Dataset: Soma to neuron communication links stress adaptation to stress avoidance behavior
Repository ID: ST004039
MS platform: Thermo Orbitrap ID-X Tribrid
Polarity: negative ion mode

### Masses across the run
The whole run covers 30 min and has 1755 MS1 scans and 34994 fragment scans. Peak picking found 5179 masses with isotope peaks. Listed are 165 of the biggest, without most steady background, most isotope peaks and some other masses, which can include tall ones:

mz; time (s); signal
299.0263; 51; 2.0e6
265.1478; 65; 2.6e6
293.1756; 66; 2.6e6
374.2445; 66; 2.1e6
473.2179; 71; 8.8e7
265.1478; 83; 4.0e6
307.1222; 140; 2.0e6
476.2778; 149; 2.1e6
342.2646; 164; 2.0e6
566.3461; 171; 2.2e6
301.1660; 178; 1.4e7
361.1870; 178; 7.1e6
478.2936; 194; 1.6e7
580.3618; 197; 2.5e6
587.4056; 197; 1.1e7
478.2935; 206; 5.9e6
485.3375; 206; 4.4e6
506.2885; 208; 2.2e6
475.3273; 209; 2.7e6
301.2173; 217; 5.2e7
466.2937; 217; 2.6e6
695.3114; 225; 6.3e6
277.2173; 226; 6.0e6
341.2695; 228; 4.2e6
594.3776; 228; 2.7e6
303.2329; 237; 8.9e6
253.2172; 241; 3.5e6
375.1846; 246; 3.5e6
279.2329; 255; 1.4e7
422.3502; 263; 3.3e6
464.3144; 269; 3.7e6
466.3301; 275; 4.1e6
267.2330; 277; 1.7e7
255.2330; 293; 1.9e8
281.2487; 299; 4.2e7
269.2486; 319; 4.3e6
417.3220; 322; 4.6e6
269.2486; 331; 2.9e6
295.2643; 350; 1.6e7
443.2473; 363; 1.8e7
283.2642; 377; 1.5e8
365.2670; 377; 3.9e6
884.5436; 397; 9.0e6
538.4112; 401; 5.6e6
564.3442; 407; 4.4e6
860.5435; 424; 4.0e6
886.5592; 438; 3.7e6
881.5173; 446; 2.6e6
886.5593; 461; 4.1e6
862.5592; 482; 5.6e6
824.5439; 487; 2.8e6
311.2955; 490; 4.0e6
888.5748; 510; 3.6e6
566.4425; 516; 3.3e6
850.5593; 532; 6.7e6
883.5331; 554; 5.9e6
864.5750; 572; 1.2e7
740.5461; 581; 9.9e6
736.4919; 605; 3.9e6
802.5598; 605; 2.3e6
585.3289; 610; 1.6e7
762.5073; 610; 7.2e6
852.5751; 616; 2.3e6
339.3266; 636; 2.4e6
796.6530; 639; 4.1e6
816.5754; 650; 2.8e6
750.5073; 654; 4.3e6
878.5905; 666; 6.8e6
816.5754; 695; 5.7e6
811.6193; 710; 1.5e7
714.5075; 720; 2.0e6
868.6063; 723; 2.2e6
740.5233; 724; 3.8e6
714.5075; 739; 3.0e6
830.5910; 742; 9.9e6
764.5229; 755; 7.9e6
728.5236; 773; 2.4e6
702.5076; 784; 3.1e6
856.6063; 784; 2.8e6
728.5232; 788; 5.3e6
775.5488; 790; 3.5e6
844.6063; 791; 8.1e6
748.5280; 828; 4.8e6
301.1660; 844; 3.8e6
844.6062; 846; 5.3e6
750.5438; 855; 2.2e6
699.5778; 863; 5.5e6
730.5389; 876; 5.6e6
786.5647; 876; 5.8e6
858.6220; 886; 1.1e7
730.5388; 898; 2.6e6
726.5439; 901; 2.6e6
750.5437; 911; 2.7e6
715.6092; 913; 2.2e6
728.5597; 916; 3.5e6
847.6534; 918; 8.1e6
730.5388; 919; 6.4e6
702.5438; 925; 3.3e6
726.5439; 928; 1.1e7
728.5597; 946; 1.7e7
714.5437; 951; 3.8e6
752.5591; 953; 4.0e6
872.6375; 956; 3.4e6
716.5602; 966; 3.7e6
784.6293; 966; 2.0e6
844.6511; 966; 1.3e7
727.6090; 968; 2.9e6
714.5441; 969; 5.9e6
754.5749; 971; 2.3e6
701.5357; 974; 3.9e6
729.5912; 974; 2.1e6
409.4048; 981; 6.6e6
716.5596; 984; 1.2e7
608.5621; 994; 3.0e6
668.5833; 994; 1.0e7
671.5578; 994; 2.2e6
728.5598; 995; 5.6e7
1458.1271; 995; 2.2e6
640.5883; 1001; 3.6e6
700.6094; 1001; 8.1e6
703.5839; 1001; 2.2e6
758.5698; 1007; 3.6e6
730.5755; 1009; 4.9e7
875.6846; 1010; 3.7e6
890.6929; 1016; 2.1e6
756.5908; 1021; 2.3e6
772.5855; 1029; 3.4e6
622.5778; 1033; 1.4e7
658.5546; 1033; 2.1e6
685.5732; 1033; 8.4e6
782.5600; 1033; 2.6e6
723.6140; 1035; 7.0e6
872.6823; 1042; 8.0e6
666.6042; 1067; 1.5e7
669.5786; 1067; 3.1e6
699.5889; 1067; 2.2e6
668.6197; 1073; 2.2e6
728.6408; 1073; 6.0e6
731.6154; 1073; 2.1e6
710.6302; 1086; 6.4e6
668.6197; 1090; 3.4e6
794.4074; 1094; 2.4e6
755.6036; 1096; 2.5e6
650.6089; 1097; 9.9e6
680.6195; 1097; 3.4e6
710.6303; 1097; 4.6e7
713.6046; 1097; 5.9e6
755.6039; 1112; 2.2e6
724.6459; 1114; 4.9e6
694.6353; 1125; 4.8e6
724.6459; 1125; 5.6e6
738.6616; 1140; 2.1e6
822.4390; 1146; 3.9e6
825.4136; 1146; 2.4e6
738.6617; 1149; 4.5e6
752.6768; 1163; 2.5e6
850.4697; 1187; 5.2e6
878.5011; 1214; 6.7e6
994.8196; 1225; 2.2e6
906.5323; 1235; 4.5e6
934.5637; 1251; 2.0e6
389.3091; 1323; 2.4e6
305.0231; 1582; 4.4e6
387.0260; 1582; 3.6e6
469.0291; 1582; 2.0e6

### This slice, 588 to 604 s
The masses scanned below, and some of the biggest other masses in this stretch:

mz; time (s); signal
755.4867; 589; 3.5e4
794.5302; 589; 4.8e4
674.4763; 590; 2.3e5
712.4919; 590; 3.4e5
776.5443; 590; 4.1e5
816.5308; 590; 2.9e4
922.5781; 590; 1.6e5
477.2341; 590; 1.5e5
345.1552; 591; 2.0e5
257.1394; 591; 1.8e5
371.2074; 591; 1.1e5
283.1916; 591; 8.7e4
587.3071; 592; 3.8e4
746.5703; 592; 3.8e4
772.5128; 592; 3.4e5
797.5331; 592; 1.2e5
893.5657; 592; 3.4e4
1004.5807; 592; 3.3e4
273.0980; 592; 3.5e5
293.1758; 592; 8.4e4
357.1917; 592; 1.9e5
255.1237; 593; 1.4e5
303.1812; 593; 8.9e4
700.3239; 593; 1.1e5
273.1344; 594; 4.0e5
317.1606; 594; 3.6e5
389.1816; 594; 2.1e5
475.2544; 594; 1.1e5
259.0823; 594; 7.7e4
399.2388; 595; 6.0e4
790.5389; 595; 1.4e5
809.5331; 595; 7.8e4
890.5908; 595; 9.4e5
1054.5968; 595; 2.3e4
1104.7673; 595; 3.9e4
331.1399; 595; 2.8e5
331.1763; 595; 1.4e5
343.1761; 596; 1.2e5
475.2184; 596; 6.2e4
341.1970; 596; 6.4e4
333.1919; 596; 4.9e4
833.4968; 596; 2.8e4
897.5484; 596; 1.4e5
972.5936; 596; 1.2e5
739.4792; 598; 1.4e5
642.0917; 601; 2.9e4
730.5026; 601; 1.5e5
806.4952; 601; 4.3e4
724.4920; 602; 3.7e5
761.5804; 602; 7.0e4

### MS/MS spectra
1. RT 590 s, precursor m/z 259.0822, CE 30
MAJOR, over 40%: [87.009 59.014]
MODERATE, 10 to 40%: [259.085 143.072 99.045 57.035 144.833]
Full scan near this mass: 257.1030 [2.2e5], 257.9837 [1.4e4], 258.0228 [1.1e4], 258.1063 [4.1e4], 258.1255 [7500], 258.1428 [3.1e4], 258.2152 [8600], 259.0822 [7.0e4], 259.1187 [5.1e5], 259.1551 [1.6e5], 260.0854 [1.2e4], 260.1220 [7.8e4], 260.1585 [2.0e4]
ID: The ion is C11H15O7-. Confidence 0.99.
Peak assignments:
259.085 precursor
143.072 C7H11O3-
99.045 C5H7O2-
87.009 C3H3O3-
59.014 C2H3O2-
57.035 C3H5O-

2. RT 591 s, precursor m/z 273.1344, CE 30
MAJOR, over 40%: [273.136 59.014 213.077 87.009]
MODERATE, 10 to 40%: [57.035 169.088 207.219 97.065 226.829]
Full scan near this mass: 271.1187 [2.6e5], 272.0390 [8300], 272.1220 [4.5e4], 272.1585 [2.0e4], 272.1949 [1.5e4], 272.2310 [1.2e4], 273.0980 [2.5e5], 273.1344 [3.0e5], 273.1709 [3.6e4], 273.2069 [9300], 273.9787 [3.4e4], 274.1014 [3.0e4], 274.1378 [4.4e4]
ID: The ion is C13H21O6-. Confidence 1.00.
Peak assignments:
273.136 precursor
213.077 C10H13O5- loss of C3H8O
97.065 C6H9O-
87.009 C3H3O3-
59.014 C2H3O2-
57.035 C3H5O-

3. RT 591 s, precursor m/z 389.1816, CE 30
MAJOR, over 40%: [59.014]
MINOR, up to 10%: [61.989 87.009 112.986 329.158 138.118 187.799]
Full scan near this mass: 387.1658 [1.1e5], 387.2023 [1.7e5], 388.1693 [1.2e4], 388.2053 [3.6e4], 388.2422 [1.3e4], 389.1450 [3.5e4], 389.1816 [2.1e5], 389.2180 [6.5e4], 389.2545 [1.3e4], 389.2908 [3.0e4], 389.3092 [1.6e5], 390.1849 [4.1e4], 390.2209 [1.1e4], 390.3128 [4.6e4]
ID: The ion is C18H29O9-. Confidence 0.97.
Peak assignments:
87.009 C3H3O3-
59.014 C2H3O2-

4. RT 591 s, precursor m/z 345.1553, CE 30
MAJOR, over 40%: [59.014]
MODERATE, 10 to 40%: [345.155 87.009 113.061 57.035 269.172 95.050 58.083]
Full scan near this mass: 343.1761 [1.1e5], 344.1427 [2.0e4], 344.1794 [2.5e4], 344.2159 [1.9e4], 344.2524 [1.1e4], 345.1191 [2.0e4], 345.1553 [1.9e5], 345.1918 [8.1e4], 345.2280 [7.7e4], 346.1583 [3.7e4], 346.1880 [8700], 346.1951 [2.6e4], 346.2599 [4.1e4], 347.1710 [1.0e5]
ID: The ion is C16H25O8-. Confidence 0.97.
Peak assignments:
345.155 precursor
113.061 C6H9O2-
95.050 C6H7O-
87.009 C3H3O3-
59.014 C2H3O2-
57.035 C3H5O-

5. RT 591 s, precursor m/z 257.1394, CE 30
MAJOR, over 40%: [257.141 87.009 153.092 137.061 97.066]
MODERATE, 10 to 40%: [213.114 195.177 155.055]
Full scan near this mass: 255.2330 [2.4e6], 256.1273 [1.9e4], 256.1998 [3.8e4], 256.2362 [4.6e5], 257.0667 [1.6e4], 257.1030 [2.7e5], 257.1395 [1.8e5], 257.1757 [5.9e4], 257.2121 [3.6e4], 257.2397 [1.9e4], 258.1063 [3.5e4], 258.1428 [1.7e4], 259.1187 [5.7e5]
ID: The ion is C13H21O5-. Confidence 0.97.
Peak assignments:
257.141 precursor
213.114 C11H17O4- loss of C2H4O
153.092 C9H13O2-
137.061 C8H9O2-
97.066 C6H9O-
87.009 C3H3O3-

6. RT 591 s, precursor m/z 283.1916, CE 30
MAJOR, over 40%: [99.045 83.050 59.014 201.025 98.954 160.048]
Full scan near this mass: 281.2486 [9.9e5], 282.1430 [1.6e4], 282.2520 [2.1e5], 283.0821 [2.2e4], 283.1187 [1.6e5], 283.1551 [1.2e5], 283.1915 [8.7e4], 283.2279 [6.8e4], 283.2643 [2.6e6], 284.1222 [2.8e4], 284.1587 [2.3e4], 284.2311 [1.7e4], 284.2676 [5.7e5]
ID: The ion is C16H27O4-. Confidence 0.97.
Peak assignments:
99.045 C5H7O2-
83.050 C5H7O-
59.014 C2H3O2-

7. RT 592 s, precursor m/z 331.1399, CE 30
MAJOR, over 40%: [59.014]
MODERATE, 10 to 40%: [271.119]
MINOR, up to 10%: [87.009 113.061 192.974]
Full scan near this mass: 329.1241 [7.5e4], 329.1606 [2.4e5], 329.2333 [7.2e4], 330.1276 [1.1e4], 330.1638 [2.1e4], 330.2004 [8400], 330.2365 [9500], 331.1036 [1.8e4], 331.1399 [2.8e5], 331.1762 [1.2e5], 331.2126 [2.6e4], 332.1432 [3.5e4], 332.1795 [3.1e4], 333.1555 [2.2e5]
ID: The ion is C15H23O8-. Confidence 0.99.
Peak assignments:
271.119 C13H19O6- loss of C2H4O2
113.061 C6H9O2-
87.009 C3H3O3-
59.014 C2H3O2-

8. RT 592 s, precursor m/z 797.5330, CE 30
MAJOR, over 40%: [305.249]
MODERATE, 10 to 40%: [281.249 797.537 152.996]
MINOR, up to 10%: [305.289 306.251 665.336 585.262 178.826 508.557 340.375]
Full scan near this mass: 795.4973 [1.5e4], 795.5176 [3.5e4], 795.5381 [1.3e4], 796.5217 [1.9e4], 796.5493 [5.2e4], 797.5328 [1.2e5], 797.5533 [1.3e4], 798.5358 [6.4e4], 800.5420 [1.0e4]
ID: The fragments point to phosphatidylglycerol (or its isomer BMP): PG 18:1_20:3, C44H79O10P, [M-H]-.
Peak assignments:
797.537 precursor
305.249 C20H33O2-
281.249 C18H33O2-
152.996 C3H6O5P-

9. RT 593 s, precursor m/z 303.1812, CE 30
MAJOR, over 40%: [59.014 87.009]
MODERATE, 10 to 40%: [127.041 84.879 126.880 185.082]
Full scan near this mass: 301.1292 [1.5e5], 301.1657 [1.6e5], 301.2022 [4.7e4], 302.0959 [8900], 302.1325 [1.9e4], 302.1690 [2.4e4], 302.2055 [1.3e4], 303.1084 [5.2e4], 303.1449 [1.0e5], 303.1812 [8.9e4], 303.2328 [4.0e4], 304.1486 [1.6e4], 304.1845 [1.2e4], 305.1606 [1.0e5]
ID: Tentative composition C15H27O6-. Confidence 0.74. The spectrum may be mixed.
Peak assignments:
185.082 C9H13O4-
127.041 C6H7O3-
87.009 C3H3O3-
59.014 C2H3O2-

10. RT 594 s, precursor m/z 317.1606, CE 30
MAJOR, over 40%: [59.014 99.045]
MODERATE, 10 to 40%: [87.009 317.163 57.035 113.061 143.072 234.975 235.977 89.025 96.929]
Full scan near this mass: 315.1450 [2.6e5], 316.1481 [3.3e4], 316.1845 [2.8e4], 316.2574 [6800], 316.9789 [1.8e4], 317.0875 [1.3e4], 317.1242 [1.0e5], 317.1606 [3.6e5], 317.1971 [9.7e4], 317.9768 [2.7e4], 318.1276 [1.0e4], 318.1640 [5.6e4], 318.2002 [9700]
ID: The ion is C15H25O7-. Confidence 0.92.
Peak assignments:
317.163 precursor
143.072 C7H11O3-
113.061 C6H9O2-
99.045 C5H7O2-
89.025 C3H5O3-
87.009 C3H3O3-
59.014 C2H3O2-
57.035 C3H5O-

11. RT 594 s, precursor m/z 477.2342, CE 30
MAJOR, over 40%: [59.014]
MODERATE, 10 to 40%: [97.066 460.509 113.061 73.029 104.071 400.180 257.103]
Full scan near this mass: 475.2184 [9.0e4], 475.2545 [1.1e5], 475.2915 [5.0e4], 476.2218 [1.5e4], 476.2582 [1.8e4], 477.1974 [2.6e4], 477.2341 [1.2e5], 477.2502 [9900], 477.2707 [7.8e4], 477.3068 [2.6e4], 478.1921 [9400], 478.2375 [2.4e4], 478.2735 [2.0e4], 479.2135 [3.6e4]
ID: The ion is C22H37O11-. Confidence 0.96.
Peak assignments:
257.103 C12H17O6-
113.061 C6H9O2-
97.066 C6H9O-
73.029 C3H5O2-
59.014 C2H3O2-

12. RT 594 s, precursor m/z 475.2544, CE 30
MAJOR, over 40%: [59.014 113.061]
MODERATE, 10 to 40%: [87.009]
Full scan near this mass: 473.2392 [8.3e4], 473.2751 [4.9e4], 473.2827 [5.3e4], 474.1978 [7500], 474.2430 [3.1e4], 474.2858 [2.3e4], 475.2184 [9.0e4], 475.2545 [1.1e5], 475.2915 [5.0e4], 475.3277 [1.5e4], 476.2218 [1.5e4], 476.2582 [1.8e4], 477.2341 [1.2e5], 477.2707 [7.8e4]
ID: The ion is C23H39O10-. Confidence 0.93.
Peak assignments:
113.061 C6H9O2-
87.009 C3H3O3-
59.014 C2H3O2-

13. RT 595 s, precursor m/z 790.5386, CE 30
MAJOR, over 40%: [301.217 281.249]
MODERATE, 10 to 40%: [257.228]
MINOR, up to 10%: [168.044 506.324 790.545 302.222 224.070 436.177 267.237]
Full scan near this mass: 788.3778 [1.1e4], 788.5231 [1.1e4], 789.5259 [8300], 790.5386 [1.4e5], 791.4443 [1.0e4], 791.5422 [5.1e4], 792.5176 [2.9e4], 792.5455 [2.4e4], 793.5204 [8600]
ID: C45H77NO8P-; most likely C45H78NO8P as [M-H]-. No structure assigned. Confidence 0.99. Likely class: Glycerophospholipids.
Peak assignments:
790.545 precursor
506.324 C25H49NO7P-
301.217 C20H29O2-
281.249 C18H33O2-
257.228 C19H29-
224.070 C7H15NO5P-
168.044 C4H11NO4P-

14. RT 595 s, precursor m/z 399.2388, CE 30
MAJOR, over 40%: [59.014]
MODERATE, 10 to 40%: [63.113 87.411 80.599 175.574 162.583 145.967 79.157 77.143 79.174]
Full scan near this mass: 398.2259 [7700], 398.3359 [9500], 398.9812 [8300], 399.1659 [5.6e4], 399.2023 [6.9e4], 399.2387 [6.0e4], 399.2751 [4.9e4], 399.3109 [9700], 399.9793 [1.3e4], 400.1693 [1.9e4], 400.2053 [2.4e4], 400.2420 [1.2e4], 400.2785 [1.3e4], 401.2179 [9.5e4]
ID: The ion is C21H35O7-. This scan alone may not settle the call. Some main peaks are unassigned, so the spectrum may be mixed. The spectrum may be mixed.

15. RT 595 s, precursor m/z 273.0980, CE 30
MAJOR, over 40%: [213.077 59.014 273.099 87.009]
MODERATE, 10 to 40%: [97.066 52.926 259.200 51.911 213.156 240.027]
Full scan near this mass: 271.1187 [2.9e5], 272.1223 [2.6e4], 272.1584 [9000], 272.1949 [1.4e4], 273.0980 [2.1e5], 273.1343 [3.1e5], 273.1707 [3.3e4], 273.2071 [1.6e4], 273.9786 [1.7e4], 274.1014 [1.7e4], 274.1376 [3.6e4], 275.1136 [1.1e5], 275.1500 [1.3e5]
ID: The ion is C12H17O7-. Confidence 0.98.
Peak assignments:
273.099 precursor
213.077 C10H13O5- loss of C2H4O2
97.066 C6H9O-
87.009 C3H3O3-
59.014 C2H3O2-

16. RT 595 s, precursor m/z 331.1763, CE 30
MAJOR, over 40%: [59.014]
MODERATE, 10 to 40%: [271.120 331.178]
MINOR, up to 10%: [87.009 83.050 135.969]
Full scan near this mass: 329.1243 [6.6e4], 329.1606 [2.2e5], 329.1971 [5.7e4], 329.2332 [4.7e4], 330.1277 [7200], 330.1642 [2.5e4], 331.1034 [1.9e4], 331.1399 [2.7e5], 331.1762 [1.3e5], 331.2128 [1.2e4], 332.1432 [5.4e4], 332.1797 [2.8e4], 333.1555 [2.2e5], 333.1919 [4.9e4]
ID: The ion is C16H27O7-. Confidence 0.98.
Peak assignments:
331.178 precursor
87.009 C3H3O3-
83.050 C5H7O-
59.014 C2H3O2-

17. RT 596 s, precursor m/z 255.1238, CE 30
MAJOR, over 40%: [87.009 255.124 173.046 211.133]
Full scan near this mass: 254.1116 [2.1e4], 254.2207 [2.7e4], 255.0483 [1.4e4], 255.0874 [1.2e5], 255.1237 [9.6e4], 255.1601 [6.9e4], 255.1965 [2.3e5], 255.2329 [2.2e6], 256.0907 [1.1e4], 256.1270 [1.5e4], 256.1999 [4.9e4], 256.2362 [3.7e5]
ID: The ion is C13H19O5-. Confidence 0.99.
Peak assignments:
255.124 precursor
211.133 C12H19O3- loss of CO2
173.046 C7H9O5- loss of C6H10
87.009 C3H3O3-

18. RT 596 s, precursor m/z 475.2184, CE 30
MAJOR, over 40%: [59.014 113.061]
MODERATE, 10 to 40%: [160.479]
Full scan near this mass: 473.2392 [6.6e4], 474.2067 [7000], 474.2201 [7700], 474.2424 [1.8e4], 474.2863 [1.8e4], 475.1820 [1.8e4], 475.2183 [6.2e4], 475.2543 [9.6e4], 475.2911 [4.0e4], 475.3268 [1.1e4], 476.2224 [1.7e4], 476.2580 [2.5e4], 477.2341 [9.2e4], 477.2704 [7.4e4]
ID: The ion is C22H35O11-. This scan alone may not settle the call. Confidence 0.95. The spectrum may be mixed.
Peak assignments:
113.061 C6H9O2-
59.014 C2H3O2-

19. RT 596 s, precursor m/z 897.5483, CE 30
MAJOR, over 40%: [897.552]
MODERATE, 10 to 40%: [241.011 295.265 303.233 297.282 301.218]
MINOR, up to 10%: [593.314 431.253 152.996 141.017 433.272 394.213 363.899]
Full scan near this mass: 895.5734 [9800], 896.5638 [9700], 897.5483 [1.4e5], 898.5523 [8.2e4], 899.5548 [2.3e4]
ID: Fragments are those of a phosphatidylinositol. Mass fits PI 39:5, C48H83O13P, as [M-H]-.
Peak assignments:
897.552 precursor
433.272 C22H42O6P-
303.233 C20H31O2-
301.218 C20H29O2-
295.265 C19H35O2-
241.011 C6H10O8P-
152.996 C3H6O5P-

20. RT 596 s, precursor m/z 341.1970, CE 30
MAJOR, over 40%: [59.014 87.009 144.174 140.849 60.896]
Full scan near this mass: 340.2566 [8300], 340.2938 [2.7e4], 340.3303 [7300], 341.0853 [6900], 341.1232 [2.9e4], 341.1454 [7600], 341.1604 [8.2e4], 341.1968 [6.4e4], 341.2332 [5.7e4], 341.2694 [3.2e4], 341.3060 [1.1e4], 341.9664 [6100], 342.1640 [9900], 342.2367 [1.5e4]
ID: Tentative composition C18H29O6-. Confidence 0.64. The spectrum may be mixed.
Peak assignments:
87.009 C3H3O3-
59.014 C2H3O2-

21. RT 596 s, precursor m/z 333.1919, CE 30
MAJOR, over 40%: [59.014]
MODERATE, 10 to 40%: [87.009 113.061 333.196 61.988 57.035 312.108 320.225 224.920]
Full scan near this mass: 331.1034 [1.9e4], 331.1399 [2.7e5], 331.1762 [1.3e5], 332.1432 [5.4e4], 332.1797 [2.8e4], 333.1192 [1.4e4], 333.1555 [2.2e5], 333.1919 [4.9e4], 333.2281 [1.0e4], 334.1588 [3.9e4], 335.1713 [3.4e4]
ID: Tentative composition C16H29O7-. This scan alone may not settle the call. Confidence 0.78. The spectrum may be mixed.
Peak assignments:
333.196 precursor
113.061 C6H9O2-
87.009 C3H3O3-
59.014 C2H3O2-
57.035 C3H5O-

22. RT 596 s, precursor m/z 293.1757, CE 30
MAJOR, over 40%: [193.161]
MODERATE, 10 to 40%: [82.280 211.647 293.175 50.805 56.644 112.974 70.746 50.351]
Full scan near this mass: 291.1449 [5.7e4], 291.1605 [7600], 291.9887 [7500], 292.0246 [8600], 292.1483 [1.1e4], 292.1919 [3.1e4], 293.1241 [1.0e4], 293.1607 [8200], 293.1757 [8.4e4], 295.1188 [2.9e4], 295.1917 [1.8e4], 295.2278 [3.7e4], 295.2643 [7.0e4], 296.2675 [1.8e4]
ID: The ion is C17H25O4-. This scan alone may not settle the call. Some main peaks are unassigned, so the spectrum may be mixed.

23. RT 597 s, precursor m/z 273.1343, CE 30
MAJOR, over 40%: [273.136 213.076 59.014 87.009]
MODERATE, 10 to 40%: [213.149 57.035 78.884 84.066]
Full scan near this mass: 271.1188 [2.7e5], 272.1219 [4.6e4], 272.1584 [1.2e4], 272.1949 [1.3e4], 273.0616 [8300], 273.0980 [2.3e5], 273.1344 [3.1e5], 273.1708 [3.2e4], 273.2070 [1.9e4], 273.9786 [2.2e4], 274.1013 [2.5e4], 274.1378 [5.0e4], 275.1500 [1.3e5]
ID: The ion is C13H21O6-. Confidence 1.00.
Peak assignments:
273.136 precursor
213.076 C10H13O5- loss of C3H8O
87.009 C3H3O3-
59.014 C2H3O2-
57.035 C3H5O-

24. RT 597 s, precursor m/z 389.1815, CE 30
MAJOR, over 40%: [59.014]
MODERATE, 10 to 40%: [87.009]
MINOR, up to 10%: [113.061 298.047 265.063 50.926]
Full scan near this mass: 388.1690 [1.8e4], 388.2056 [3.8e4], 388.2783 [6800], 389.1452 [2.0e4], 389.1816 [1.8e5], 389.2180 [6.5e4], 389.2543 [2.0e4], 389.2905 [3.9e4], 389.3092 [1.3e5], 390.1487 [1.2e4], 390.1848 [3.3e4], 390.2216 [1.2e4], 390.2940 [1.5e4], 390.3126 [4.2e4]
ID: The ion is C18H29O9-. Confidence 0.98.
Peak assignments:
113.061 C6H9O2-
87.009 C3H3O3-
59.014 C2H3O2-

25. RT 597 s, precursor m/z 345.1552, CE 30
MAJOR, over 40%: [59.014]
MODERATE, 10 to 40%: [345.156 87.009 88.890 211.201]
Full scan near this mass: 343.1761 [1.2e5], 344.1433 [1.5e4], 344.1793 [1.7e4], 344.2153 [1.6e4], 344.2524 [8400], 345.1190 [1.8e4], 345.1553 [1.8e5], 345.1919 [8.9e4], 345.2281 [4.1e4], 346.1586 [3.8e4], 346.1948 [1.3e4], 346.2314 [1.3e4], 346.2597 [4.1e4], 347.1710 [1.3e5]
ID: Tentative composition C16H25O8-. Confidence 0.85.
Peak assignments:
345.156 precursor
87.009 C3H3O3-
59.014 C2H3O2-

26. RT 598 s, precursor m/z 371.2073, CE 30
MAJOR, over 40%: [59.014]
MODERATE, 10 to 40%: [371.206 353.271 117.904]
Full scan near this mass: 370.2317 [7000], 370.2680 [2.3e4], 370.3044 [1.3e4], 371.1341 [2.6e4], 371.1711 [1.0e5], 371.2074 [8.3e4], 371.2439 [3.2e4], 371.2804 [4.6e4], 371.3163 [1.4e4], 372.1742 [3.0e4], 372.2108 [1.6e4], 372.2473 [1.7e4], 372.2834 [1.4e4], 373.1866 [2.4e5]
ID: The ion is C19H31O7-. Confidence 0.92.
Peak assignments:
371.206 precursor
59.014 C2H3O2-

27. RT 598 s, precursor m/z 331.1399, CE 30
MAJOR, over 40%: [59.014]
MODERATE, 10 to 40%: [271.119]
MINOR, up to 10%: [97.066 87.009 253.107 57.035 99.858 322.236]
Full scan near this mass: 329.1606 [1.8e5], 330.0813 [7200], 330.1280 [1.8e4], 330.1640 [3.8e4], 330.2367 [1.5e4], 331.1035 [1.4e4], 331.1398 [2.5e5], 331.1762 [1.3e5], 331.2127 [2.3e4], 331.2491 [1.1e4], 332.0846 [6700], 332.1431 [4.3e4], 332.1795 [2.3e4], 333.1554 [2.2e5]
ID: The ion is C15H23O8-. Confidence 0.99.
Peak assignments:
271.119 C13H19O6- loss of C2H4O2
97.066 C6H9O-
87.009 C3H3O3-
59.014 C2H3O2-
57.035 C3H5O-

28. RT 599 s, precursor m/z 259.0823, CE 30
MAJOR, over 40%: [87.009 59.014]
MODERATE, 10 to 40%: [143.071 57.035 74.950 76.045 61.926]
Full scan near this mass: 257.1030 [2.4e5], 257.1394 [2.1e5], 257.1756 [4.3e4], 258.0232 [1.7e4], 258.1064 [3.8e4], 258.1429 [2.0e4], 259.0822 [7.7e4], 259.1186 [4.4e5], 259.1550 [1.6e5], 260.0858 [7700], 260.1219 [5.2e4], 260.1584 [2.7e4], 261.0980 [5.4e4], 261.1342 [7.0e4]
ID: The ion is C11H15O7-. Confidence 0.99.
Peak assignments:
143.071 C7H11O3-
87.009 C3H3O3-
59.014 C2H3O2-
57.035 C3H5O-

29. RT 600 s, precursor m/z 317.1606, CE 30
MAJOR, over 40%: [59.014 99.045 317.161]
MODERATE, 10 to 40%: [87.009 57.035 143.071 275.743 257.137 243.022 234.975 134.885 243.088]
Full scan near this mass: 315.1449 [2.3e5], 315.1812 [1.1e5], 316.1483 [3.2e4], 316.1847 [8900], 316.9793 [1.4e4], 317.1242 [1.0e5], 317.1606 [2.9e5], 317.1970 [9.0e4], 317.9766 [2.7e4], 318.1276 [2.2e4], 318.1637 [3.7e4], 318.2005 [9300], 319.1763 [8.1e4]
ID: The ion is C15H25O7-. Confidence 0.92.
Peak assignments:
317.161 precursor
243.088 C11H15O6- loss of C4H10O
143.071 C7H11O3-
99.045 C5H7O2-
87.009 C3H3O3-
59.014 C2H3O2-
57.035 C3H5O-

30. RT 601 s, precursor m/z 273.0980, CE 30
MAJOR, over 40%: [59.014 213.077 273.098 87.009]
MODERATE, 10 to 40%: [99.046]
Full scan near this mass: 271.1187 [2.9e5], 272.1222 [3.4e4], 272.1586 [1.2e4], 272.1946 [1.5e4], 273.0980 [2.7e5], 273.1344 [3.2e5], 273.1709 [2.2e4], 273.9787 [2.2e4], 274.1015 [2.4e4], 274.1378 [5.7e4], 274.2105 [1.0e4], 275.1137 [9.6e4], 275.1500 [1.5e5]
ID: The ion is C12H17O7-. Confidence 0.96.
Peak assignments:
273.098 precursor
213.077 C10H13O5- loss of C2H4O2
99.046 C5H7O2-
87.009 C3H3O3-
59.014 C2H3O2-

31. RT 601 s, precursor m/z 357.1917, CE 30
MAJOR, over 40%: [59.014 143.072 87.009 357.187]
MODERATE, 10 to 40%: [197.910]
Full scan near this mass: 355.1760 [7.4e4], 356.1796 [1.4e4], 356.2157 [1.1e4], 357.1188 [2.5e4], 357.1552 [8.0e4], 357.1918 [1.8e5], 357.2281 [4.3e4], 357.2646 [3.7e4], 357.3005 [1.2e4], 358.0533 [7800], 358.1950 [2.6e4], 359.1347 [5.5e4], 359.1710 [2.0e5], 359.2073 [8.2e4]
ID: The ion is C18H29O7-. Confidence 0.92.
Peak assignments:
143.072 C7H11O3-
87.009 C3H3O3-
59.014 C2H3O2-

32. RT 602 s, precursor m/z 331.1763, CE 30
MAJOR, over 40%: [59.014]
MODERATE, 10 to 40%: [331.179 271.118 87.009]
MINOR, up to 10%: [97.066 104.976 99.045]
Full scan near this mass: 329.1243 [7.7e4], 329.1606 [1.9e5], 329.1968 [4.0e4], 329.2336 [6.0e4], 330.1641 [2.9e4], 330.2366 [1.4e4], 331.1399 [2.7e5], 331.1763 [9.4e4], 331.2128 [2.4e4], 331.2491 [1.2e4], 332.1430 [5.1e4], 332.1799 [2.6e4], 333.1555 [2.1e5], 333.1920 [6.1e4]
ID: The ion is C16H27O7-. Confidence 0.98.
Peak assignments:
331.179 precursor
271.118 C13H19O6- loss of C3H8O
99.045 C5H7O2-
97.066 C6H9O-
87.009 C3H3O3-
59.014 C2H3O2-

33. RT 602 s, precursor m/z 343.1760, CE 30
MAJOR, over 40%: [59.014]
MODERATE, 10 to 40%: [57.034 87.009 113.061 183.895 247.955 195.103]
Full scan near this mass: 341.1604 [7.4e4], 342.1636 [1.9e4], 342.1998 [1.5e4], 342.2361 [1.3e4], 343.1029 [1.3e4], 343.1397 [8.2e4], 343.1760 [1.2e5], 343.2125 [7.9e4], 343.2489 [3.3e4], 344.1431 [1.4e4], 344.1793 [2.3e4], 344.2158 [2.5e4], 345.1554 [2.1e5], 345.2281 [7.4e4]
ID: The ion is C17H27O7-. Confidence 0.95.
Peak assignments:
195.103 C11H15O3-
113.061 C6H9O2-
87.009 C3H3O3-
59.014 C2H3O2-
57.034 C3H5O-

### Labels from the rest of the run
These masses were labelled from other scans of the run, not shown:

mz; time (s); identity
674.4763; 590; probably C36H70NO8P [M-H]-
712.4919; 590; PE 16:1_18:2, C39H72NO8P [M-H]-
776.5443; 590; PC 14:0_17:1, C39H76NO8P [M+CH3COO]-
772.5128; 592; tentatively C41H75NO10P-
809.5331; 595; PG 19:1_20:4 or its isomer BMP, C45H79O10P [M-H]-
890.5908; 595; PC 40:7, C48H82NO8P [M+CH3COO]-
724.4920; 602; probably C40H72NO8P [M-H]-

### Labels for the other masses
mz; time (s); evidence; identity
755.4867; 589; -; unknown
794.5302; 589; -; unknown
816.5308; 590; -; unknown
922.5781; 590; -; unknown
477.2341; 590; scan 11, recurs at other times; C22H37O11- (perhaps background, or a peak's tail)
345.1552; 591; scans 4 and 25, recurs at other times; C16H25O8- (perhaps background, or a peak's tail)
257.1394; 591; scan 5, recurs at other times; C13H21O5- (perhaps background, or a peak's tail)
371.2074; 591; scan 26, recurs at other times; C19H31O7- (perhaps background, or a peak's tail)
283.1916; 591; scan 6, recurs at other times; C16H27O4- (perhaps background, or a peak's tail)
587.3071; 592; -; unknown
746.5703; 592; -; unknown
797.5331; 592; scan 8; PG 18:1_20:3 or its isomer BMP, C44H79O10P [M-H]-
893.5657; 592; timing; probably [M+NO3]- of the molecule that gives 890.5908 (PC 40:7)
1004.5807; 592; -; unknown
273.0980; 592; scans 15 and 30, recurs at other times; C12H17O7- (perhaps background, or a peak's tail)
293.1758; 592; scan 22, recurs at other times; probably C17H25O4- (the spectrum may be mixed) (perhaps background, or a peak's tail)
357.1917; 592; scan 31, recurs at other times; C18H29O7- (perhaps background, or a peak's tail)
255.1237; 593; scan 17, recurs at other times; C13H19O5- (perhaps background, or a peak's tail)
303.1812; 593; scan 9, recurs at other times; tentatively C15H27O6- (the spectrum may be mixed) (perhaps background, or a peak's tail)
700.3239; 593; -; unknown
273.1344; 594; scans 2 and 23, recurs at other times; C13H21O6- (perhaps background, or a peak's tail)
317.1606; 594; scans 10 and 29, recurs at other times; C15H25O7- (perhaps background, or a peak's tail)
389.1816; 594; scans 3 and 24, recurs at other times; C18H29O9- (perhaps background, or a peak's tail)
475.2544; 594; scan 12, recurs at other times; C23H39O10- (perhaps background, or a peak's tail)
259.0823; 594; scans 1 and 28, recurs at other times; C11H15O7- (perhaps background, or a peak's tail)
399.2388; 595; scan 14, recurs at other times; probably C21H35O7- (the spectrum may be mixed) (perhaps background, or a peak's tail)
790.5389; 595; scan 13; probably C45H78NO8P [M-H]-
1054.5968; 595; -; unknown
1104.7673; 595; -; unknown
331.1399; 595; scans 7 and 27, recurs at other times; C15H23O8- (perhaps background, or a peak's tail)
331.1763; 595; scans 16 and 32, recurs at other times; C16H27O7- (perhaps background, or a peak's tail)
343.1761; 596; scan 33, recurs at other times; C17H27O7- (perhaps background, or a peak's tail)
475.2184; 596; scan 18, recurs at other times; probably C22H35O11- (the spectrum may be mixed) (perhaps background, or a peak's tail)
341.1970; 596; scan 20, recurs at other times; tentatively C18H29O6- (the spectrum may be mixed) (perhaps background, or a peak's tail)
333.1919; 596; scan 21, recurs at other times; tentatively C16H29O7- (the spectrum may be mixed) (perhaps background, or a peak's tail)
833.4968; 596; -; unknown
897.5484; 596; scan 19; PI 39:5, C48H83O13P [M-H]-
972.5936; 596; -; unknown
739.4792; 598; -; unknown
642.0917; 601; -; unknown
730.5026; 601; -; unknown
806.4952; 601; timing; probably [M-H+CH3COONa]- of the molecule that gives 724.4920 (C40H72NO8P)
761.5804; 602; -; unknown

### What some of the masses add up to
- At 595 s, 2 masses probably come from one molecule, PC 40:7 (C48H82NO8P): 890.5908 [M+CH3COO]- and 893.5657 [M+NO3]-.
- At 602 s, 2 masses probably come from one molecule, C40H72NO8P: 724.4920 [M-H]- and 806.4952 [M-H+CH3COONa]-.